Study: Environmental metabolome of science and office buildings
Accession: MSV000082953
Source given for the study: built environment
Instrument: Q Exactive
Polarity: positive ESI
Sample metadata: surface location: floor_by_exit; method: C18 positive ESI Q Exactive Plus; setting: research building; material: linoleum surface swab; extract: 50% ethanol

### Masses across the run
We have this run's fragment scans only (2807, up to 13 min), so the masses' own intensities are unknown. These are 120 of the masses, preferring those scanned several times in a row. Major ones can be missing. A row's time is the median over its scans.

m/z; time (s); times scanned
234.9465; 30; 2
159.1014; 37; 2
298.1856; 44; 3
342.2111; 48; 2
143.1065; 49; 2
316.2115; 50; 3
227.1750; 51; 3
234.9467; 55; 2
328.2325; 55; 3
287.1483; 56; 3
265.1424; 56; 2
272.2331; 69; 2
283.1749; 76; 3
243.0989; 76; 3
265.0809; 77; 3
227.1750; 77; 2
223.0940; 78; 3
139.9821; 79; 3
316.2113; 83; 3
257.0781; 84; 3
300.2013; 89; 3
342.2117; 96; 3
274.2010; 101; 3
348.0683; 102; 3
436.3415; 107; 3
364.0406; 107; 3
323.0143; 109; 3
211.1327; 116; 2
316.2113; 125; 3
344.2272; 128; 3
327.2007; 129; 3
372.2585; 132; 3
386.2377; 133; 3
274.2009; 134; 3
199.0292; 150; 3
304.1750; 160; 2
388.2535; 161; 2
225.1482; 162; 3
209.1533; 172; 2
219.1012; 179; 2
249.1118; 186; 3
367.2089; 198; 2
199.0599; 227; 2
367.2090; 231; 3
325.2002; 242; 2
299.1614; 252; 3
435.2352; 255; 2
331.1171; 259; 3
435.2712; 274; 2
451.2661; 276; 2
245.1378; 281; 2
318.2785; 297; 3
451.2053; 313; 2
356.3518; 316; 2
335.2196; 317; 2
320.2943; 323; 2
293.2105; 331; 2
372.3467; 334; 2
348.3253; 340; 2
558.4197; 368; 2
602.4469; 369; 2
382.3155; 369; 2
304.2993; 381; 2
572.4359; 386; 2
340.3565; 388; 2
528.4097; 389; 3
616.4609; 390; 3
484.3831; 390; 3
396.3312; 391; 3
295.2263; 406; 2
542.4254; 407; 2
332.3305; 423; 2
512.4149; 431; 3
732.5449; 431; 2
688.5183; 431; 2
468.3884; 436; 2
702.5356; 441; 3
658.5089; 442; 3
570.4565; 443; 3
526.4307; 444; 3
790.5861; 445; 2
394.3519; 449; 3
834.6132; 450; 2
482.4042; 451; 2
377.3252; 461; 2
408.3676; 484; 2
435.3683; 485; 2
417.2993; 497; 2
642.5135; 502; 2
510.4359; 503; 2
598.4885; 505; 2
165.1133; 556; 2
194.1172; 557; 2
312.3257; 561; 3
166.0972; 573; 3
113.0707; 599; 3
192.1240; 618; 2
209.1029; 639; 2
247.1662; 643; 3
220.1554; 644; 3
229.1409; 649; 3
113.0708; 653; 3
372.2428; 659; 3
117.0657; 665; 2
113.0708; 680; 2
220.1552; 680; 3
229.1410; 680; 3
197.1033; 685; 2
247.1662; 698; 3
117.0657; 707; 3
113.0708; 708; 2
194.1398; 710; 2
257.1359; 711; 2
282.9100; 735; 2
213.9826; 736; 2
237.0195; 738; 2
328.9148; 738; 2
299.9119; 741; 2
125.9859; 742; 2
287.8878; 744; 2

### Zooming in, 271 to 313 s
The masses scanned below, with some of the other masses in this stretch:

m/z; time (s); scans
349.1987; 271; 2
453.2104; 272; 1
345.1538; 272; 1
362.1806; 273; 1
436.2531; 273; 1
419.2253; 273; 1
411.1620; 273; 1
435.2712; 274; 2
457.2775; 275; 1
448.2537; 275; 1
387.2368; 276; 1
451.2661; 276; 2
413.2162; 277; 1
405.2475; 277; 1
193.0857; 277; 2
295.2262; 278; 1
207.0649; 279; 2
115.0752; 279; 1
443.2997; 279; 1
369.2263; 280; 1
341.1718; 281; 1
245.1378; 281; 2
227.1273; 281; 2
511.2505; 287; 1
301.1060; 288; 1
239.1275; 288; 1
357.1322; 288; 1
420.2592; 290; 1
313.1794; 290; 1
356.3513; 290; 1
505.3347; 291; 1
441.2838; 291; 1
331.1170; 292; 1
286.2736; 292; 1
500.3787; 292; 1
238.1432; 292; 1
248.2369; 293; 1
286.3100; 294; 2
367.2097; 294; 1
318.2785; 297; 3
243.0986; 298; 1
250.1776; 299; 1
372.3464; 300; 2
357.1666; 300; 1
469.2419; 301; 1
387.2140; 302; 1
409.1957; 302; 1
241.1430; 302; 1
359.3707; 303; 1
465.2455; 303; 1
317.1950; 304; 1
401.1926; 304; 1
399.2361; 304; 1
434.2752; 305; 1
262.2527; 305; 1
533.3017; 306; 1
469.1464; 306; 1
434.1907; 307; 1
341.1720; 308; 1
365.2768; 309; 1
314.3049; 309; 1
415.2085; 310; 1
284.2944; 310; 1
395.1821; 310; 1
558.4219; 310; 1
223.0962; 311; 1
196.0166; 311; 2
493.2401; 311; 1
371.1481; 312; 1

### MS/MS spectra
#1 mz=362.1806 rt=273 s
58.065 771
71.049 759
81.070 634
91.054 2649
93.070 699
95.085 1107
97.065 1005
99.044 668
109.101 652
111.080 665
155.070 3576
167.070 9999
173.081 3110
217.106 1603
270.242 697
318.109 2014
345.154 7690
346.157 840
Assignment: Ion formula C16H28NO8+; adduct and structure open. Estimated probability 0.99.
Fragment ions: 345.154 = C16H25O8+ loss of NH3; 217.106 = C10H17O5+; 173.081 = C8H13O4+; 167.070 = C9H11O3+; 155.070 = C8H11O3+; 111.080 = C7H11O+; 109.101 = C8H13+; 99.044 = C5H7O2+; 97.065 = C6H9O+; 95.085 = C7H11+; 93.070 = C7H9+; 91.054 = C7H7+; 81.070 = C6H9+; 71.049 = C4H7O+

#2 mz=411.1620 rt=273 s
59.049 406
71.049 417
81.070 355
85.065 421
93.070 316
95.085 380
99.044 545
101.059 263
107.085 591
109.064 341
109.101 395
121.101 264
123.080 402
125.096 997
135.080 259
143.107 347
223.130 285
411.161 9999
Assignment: Likely formula C18H28O9 ([M+Na]+, ion C18H28NaO9+). Another ion of the same compound would help confirm this. Estimated probability 0.84.
Fragment ions: 411.161 = C18H28NaO9+ (precursor); 223.130 = C11H20NaO3+; 143.107 = C8H15O2+; 135.080 = C9H11O+; 125.096 = C8H13O+; 123.080 = C8H11O+; 121.101 = C9H13+; 109.101 = C8H13+; 109.064 = C7H9O+; 107.085 = C8H11+; 101.059 = C5H9O2+; 99.044 = C5H7O2+; 95.085 = C7H11+; 93.070 = C7H9+; 85.065 = C5H9O+; 81.070 = C6H9+; 71.049 = C4H7O+; 59.049 = C3H7O+

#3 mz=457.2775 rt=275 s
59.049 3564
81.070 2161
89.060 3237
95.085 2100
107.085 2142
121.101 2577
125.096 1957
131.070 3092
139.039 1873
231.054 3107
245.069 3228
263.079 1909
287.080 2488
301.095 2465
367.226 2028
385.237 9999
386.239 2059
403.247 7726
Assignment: Neutral losses: 3 H2O to 403.247. Small ions: 139.039 C7H7O3+, 131.070 C6H11O3+, 125.096 C8H13O+, 121.101 C9H13+, 107.085 C8H11+, 95.085 C7H11+, 89.060 C4H9O2+, 81.070 C6H9+, 59.049 C3H7O+. Commonly read as 89.060 (polyethylene glycol unit), though other structures fit.

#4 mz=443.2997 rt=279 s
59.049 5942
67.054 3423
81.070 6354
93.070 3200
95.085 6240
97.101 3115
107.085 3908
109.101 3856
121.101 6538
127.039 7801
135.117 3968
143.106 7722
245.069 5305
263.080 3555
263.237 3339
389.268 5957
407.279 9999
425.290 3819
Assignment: Tentative composition C24H43O7+. Estimated probability 0.60.
Fragment ions: 425.290 = C24H41O6+ loss of H2O; 407.279 = C24H39O5+ loss of 2 H2O; 389.268 = C24H37O4+ loss of 3 H2O; 263.237 = C18H31O+; 143.106 = C8H15O2+; 135.117 = C10H15+; 127.039 = C6H7O3+; 121.101 = C9H13+; 109.101 = C8H13+; 107.085 = C8H11+; 97.101 = C7H13+; 95.085 = C7H11+; 93.070 = C7H9+; 81.070 = C6H9+; 67.054 = C5H7+; 59.049 = C3H7O+

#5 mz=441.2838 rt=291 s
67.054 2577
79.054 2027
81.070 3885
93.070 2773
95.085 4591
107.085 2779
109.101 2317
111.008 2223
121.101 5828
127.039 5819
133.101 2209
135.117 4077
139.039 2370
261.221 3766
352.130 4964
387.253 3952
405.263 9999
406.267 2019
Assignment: Tentative composition C24H41O7+. Estimated probability 0.63.
Fragment ions: 405.263 = C24H37O5+ loss of 2 H2O; 387.253 = C24H35O4+ loss of 3 H2O; 261.221 = C18H29O+; 139.039 = C7H7O3+; 135.117 = C10H15+; 133.101 = C10H13+; 127.039 = C6H7O3+; 121.101 = C9H13+; 111.008 = C5H3O3+; 109.101 = C8H13+; 107.085 = C8H11+; 95.085 = C7H11+; 93.070 = C7H9+; 81.070 = C6H9+; 79.054 = C6H7+; 67.054 = C5H7+

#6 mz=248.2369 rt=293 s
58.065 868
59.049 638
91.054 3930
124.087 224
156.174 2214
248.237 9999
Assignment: Ion formula C17H30N+; adduct and structure open. Estimated probability 1.00. Likely class: Benzene and substituted derivatives.
Fragment ions: 248.237 = C17H30N+ (precursor); 156.174 = C10H22N+ loss of C7H8; 91.054 = C7H7+; 58.065 = C3H8N+

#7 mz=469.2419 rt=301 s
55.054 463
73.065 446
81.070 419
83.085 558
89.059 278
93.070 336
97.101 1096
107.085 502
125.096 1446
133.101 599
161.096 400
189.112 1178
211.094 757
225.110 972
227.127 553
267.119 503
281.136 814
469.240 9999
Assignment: Tentative composition C22H38NaO9+.
Fragment ions: 469.240 = C22H38NaO9+ (precursor); 281.136 = C13H22NaO5+; 267.119 = C12H20NaO5+; 227.127 = C12H19O4+; 225.110 = C10H18NaO4+; 211.094 = C9H16NaO4+; 189.112 = C9H17O4+; 161.096 = C11H13O+; 133.101 = C10H13+; 125.096 = C8H13O+; 107.085 = C8H11+; 97.101 = C7H13+; 93.070 = C7H9+; 89.059 = C4H9O2+; 83.085 = C6H11+; 81.070 = C6H9+; 73.065 = C4H9O+; 55.054 = C4H7+

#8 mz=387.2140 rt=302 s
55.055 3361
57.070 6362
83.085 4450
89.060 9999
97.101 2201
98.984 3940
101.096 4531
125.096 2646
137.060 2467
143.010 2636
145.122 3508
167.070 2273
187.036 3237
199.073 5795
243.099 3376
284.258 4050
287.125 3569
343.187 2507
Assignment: Tentative composition C16H36O8P+. Estimated probability 0.68.
Fragment ions: 343.187 = C14H32O7P+ loss of C2H4O; 287.125 = C10H24O7P+; 243.099 = C8H20O6P+; 199.073 = C6H16O5P+; 187.036 = C4H12O6P+; 167.070 = C9H11O3+; 145.122 = C8H17O2+; 143.010 = C2H8O5P+; 137.060 = C8H9O2+; 125.096 = C8H13O+; 101.096 = C6H13O+; 98.984 = H4O4P+; 97.101 = C7H13+; 89.060 = C4H9O2+; 83.085 = C6H11+; 57.070 = C4H9+; 55.055 = C4H7+
Ranked candidates for C16H35O8P [M+H]+: bis[2-(2-butoxyethoxy)ethyl] hydrogen phosphate, CCCCOCCOCCOP(=O)(O)OCCOCCOCCCC: 0.34; CCCCOCCOP(=O)(OCCOCCO)OCCOCCCC (in silico): 0.04; something else: 0.62

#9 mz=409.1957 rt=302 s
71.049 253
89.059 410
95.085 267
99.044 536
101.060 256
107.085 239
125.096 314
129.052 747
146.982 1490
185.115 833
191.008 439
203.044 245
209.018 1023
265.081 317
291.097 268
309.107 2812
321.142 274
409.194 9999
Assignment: Likely formula C16H35O8P ([M+Na]+, ion C16H35NaO8P+). Estimated probability 0.94. Likely class: Organic phosphoric acids and derivatives.
Fragment ions: 409.194 = C16H35NaO8P+ (precursor); 309.107 = C10H23NaO7P+; 291.097 = C10H21NaO6P+; 265.081 = C8H19NaO6P+; 209.018 = C4H11NaO6P+; 203.044 = C6H13NaO4P+; 191.008 = C4H9NaO5P+; 185.115 = C8H18NaO3+; 146.982 = C2H5NaO4P+; 129.052 = C4H10NaO3+; 125.096 = C8H13O+; 107.085 = C8H11+; 101.060 = C5H9O2+; 99.044 = C5H7O2+; 95.085 = C7H11+; 89.059 = C4H9O2+; 71.049 = C4H7O+
Ranked candidates for C16H35O8P [M+Na]+: CCCCOCCOP(=O)(OCCOCCO)OCCOCCCC (in silico): 0.14; bis[2-(2-butoxyethoxy)ethyl] hydrogen phosphate, CCCCOCCOCCOP(=O)(O)OCCOCCOCCCC: 0.03; something else: 0.83

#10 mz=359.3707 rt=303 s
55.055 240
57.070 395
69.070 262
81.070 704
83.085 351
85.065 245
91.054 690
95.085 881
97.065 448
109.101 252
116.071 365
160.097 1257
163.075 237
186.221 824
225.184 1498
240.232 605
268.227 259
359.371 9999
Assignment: Small ions: 116.071 C5H10NO2+, 109.101 C8H13+, 97.065 C6H9O+, 95.085 C7H11+, 91.054 C7H7+, 85.065 C5H9O+, 83.085 C6H11+, 81.070 C6H9+, 69.070 C5H9+, 57.070 C4H9+, 55.055 C4H7+. Commonly read as 91.054 (benzyl or tropylium), though other structures fit.

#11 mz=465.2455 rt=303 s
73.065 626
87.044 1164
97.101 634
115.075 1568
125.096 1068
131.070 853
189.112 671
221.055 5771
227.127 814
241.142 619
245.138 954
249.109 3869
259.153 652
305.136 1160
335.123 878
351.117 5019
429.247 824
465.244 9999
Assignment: Likely formula C23H38O8 ([M+Na]+, ion C23H38NaO8+). Another ion of the same compound would help confirm this. Estimated probability 0.76.
Fragment ions: 465.244 = C23H38NaO8+ (precursor); 429.247 = C22H37O8+ loss of CHNa; 305.136 = C15H22NaO5+; 249.109 = C12H18NaO4+; 245.138 = C12H21O5+; 227.127 = C12H19O4+; 189.112 = C9H17O4+; 131.070 = C6H11O3+; 125.096 = C8H13O+; 115.075 = C6H11O2+; 97.101 = C7H13+; 87.044 = C4H7O2+; 73.065 = C4H9O+

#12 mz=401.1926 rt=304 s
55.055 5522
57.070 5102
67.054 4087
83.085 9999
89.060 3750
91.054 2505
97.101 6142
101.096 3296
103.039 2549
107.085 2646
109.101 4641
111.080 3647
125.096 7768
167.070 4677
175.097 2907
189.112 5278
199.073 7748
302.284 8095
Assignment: Small ions: 125.096 C8H13O+, 111.080 C7H11O+, 109.101 C8H13+, 107.085 C8H11+, 103.039 C4H7O3+, 101.096 C6H13O+, 97.101 C7H13+, 91.054 C7H7+, 89.060 C4H9O2+, 83.085 C6H11+, 67.054 C5H7+, 57.070 C4H9+, 55.055 C4H7+. Commonly read as 91.054 (benzyl or tropylium), 89.060 (polyethylene glycol unit), though other structures fit.

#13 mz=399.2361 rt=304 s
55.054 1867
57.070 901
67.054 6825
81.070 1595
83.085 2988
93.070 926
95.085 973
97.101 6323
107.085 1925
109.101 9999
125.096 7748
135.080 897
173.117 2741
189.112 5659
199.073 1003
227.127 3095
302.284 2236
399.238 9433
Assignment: Likely formula C21H34O7 ([M+H]+, ion C21H35O7+). Estimated probability 0.71.
Fragment ions: 399.238 = C21H35O7+ (precursor); 227.127 = C12H19O4+; 189.112 = C9H17O4+; 173.117 = C9H17O3+; 135.080 = C9H11O+; 125.096 = C8H13O+; 109.101 = C8H13+; 107.085 = C8H11+; 97.101 = C7H13+; 95.085 = C7H11+; 93.070 = C7H9+; 83.085 = C6H11+; 81.070 = C6H9+; 67.054 = C5H7+; 57.070 = C4H9+; 55.054 = C4H7+

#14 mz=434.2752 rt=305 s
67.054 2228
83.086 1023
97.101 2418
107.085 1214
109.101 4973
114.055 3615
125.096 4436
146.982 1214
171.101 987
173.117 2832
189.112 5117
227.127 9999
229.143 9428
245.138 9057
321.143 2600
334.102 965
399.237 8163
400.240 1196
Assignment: Ion formula C21H40NO8+; adduct and structure open. Estimated probability 0.99.
Fragment ions: 399.237 = C21H35O7+ loss of H2O + NH3; 245.138 = C12H21O5+; 229.143 = C12H21O4+; 227.127 = C12H19O4+; 189.112 = C9H17O4+; 173.117 = C9H17O3+; 171.101 = C9H15O3+; 125.096 = C8H13O+; 109.101 = C8H13+; 107.085 = C8H11+; 97.101 = C7H13+; 83.086 = C6H11+; 67.054 = C5H7+

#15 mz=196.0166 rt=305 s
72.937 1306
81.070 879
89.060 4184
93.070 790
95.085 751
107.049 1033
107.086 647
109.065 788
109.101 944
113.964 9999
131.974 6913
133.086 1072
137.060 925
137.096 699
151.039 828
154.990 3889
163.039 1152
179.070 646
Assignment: Likely iron adduct ion: FeC6H10N3O+. Estimated probability 0.60.

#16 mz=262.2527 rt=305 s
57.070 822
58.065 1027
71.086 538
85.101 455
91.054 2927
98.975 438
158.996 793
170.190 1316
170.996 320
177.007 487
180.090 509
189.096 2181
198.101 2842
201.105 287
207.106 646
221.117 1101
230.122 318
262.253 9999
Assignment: Likely formula C18H31N ([M+H]+, ion C18H32N+).

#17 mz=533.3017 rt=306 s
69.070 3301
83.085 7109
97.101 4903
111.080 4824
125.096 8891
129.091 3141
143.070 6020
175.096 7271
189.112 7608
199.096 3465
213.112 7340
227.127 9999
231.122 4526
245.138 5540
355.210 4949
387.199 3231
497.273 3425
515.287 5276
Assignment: Level 4: C30H46O6P+.
Fragment ions: 143.070 = C7H11O3+; 129.091 = C7H13O2+; 125.096 = C8H13O+; 111.080 = C7H11O+; 97.101 = C7H13+; 83.085 = C6H11+; 69.070 = C5H9+

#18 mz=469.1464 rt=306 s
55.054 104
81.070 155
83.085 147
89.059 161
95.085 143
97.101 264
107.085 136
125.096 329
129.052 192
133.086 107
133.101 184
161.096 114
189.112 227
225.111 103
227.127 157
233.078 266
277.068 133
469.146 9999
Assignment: Likely formula C23H26O9 ([M+Na]+, ion C23H26NaO9+). Estimated probability 0.80.
Fragment ions: 469.146 = C23H26NaO9+ (precursor); 277.068 = C12H14NaO6+; 233.078 = C11H14NaO4+; 227.127 = C12H19O4+; 189.112 = C9H17O4+; 161.096 = C11H13O+; 133.101 = C10H13+; 133.086 = C6H13O3+; 129.052 = C4H10NaO3+; 125.096 = C8H13O+; 107.085 = C8H11+; 97.101 = C7H13+; 95.085 = C7H11+; 89.059 = C4H9O2+; 83.085 = C6H11+; 81.070 = C6H9+; 55.054 = C4H7+

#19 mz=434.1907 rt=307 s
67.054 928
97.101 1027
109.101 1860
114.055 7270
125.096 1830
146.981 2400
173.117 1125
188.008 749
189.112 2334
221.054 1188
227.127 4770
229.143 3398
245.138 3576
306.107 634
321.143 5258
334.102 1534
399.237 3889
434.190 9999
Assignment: Small ions: 173.117 C9H17O3+, 125.096 C8H13O+, 114.055 C5H8NO2+, 109.101 C8H13+, 97.101 C7H13+, 67.054 C5H7+. Tentative formulas, best first: C17H34NNaO8P+ 0.15.

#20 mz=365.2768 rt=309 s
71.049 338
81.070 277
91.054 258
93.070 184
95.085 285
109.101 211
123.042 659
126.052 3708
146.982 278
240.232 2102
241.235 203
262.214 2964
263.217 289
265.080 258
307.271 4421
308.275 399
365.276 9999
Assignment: [M+Na]+ of C19H38N2O3; probably Lauramidopropyl betaine, CCCCCCCCCCCC(=O)NCCC[N+](C)(C)CC(=O)[O-] or a near isomer. Estimated probability 0.84.
Fragment ions: 365.276 = C19H38N2NaO3+ (precursor); 307.271 = C17H36N2NaO+ loss of C2H2O2; 262.214 = C15H29NNaO+; 240.232 = C15H30NO+; 126.052 = C4H9NNaO2+; 123.042 = C5H8NaO2+; 109.101 = C8H13+; 95.085 = C7H11+; 93.070 = C7H9+; 91.054 = C7H7+; 81.070 = C6H9+; 71.049 = C4H7O+

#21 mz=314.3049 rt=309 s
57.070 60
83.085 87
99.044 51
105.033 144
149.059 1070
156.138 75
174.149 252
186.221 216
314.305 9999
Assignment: Likely formula C19H40NO2 ([M]+, ion C19H40NO2+).

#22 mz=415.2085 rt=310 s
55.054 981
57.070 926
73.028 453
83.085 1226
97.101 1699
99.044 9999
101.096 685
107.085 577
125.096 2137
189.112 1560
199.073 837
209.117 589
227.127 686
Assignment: Small ions: 125.096 C8H13O+, 107.085 C8H11+, 101.096 C6H13O+, 99.044 C5H7O2+, 97.101 C7H13+, 83.085 C6H11+, 57.070 C4H9+, 55.054 C4H7+. Tentative formulas, best first: C17H36O9P+ 0.20; C22H32NaO6+ 0.10.

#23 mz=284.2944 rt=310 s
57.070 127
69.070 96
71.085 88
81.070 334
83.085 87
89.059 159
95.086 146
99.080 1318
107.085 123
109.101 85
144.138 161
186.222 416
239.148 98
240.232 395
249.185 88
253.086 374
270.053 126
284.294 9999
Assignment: Likely formula C18H38NO ([M]+, ion C18H38NO+). Estimated probability 0.74.
Fragment ions: 284.294 = C18H38NO+ (precursor); 240.232 = C15H30NO+ loss of C3H8; 186.222 = C12H28N+ loss of C6H10O; 144.138 = C8H18NO+; 109.101 = C8H13+; 107.085 = C8H11+; 99.080 = C6H11O+; 95.086 = C7H11+; 83.085 = C6H11+; 81.070 = C6H9+; 71.085 = C5H11+; 69.070 = C5H9+; 57.070 = C4H9+
Ranked candidates for C18H38NO [M]+: CCCCCCCCCC[N+](C)(C)CCCCC(C)=O (in silico): 0.21; something else: 0.79

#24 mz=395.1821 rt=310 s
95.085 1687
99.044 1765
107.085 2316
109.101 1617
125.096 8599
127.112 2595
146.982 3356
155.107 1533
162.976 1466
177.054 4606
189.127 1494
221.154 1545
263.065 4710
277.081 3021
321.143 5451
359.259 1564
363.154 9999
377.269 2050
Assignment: Small ions: 155.107 C9H15O2+, 127.112 C8H15O+, 125.096 C8H13O+, 109.101 C8H13+, 107.085 C8H11+, 99.044 C5H7O2+, 95.085 C7H11+.

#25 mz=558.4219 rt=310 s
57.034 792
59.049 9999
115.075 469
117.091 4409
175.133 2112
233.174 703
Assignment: Likely PPG (9), CC(O)COC(C)COC(C)COC(C)COC(C)COC(C)COC(C)COC(C)COC(C)CO (C27H56O10, [M+NH4]+). Estimated probability 0.89. Likely class: Organooxygen compounds.
Fragment ions: 233.174 = C12H25O4+; 175.133 = C9H19O3+; 117.091 = C6H13O2+; 115.075 = C6H11O2+; 59.049 = C3H7O+; 57.034 = C3H5O+
Ranked candidates for C27H56O10 [M+NH4]+: PPG (9), CC(O)COC(C)COC(C)COC(C)COC(C)COC(C)COC(C)COC(C)COC(C)CO: 0.89; something else: 0.11

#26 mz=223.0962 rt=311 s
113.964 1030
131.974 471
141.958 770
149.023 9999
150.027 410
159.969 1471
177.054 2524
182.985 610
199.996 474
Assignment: Tentatively Diethyl phthalate, CCOC(=O)c1ccccc1C(=O)OCC (C12H14O4, [M+H]+). Estimated probability 0.53.
Fragment ions: 177.054 = C10H9O3+ loss of C2H6O; 149.023 = C8H5O3+ loss of C4H10O
Ranked candidates for C12H14O4 [M+H]+: Diethyl phthalate, CCOC(=O)c1ccccc1C(=O)OCC: 0.53; 3,3-diethoxy-2-benzofuran-1-one, CCOC1(OCC)OC(=O)c2ccccc21: 0.04; 2,2-diethoxy-1-benzofuran-3-one, CCOC1(OCC)Oc2ccccc2C1=O: 0.03; something else: 0.40

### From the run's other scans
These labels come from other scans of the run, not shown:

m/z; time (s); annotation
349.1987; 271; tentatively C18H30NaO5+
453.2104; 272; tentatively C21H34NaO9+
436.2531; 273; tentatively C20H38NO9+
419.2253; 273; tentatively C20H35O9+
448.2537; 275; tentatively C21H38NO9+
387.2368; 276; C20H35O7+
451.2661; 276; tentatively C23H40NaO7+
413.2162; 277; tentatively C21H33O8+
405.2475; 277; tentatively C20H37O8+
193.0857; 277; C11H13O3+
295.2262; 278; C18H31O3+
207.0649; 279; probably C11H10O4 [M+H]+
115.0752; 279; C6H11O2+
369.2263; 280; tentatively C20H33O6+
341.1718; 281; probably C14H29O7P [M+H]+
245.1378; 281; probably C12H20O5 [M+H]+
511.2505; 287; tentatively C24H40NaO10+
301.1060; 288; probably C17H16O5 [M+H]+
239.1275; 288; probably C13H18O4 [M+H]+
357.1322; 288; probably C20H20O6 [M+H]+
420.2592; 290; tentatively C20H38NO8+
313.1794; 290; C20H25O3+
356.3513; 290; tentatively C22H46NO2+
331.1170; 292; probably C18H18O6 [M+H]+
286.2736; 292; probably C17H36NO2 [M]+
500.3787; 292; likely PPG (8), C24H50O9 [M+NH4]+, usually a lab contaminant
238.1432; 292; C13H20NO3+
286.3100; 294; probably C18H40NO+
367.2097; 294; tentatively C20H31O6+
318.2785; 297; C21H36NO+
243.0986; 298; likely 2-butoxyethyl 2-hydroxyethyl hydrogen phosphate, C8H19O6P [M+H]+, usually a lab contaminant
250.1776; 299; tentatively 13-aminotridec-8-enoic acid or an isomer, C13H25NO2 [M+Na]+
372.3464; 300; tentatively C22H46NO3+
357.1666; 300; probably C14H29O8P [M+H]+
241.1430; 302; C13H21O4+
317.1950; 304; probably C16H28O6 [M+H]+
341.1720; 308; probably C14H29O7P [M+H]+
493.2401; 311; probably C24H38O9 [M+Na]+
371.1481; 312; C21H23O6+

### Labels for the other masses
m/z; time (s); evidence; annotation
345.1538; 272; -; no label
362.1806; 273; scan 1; C16H28NO8+
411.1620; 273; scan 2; probably C18H28O9 [M+Na]+
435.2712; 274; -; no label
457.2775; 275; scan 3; no label
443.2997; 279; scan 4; tentatively C24H43O7+
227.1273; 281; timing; probably [M+H-H2O]+ of the molecule that gives 245.1378 (C12H20O5)
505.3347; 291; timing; probably [M+Na]+ of the molecule that gives 500.3787 (likely PPG (8)), usually a lab contaminant
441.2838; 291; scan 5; tentatively C24H41O7+
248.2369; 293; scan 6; C17H30N+
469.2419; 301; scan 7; tentatively C22H38NaO9+
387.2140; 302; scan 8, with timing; probably [M+H]+ of the molecule that gives 409.1957 (C16H35O8P)
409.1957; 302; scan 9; probably C16H35O8P [M+Na]+
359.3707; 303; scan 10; no label
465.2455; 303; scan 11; probably C23H38O8 [M+Na]+
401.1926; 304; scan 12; no label
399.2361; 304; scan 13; probably C21H34O7 [M+H]+
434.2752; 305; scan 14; C21H40NO8+
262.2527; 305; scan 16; probably C18H31N [M+H]+
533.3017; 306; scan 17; C30H46O6P+
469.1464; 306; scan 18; probably C23H26O9 [M+Na]+
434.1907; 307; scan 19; no label
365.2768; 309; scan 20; likely Lauramidopropyl betaine or an isomer, C19H38N2O3 [M+Na]+, usually a lab contaminant
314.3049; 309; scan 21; probably C19H40NO2 [M]+
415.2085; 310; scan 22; no label
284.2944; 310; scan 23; probably C18H38NO [M]+
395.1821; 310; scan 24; no label
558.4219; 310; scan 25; likely PPG (9), C27H56O10 [M+NH4]+, usually a lab contaminant
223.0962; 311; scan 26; tentatively Diethyl phthalate, C12H14O4 [M+H]+, usually a lab contaminant
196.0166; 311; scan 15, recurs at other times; probably an iron adduct ion (perhaps background, or a peak's tail)

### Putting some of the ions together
- At 281 s, 2 masses probably come from one molecule, C12H20O5: 245.1378 [M+H]+ and 227.1273 [M+H-H2O]+.
- At 292 s, 2 masses probably come from one molecule, likely PPG (8) (C24H50O9), usually a lab contaminant: 500.3787 [M+NH4]+ and 505.3347 [M+Na]+.
- At 302 s, 2 masses probably come from one molecule, C16H35O8P: 409.1957 [M+Na]+ and 387.2140 [M+H]+.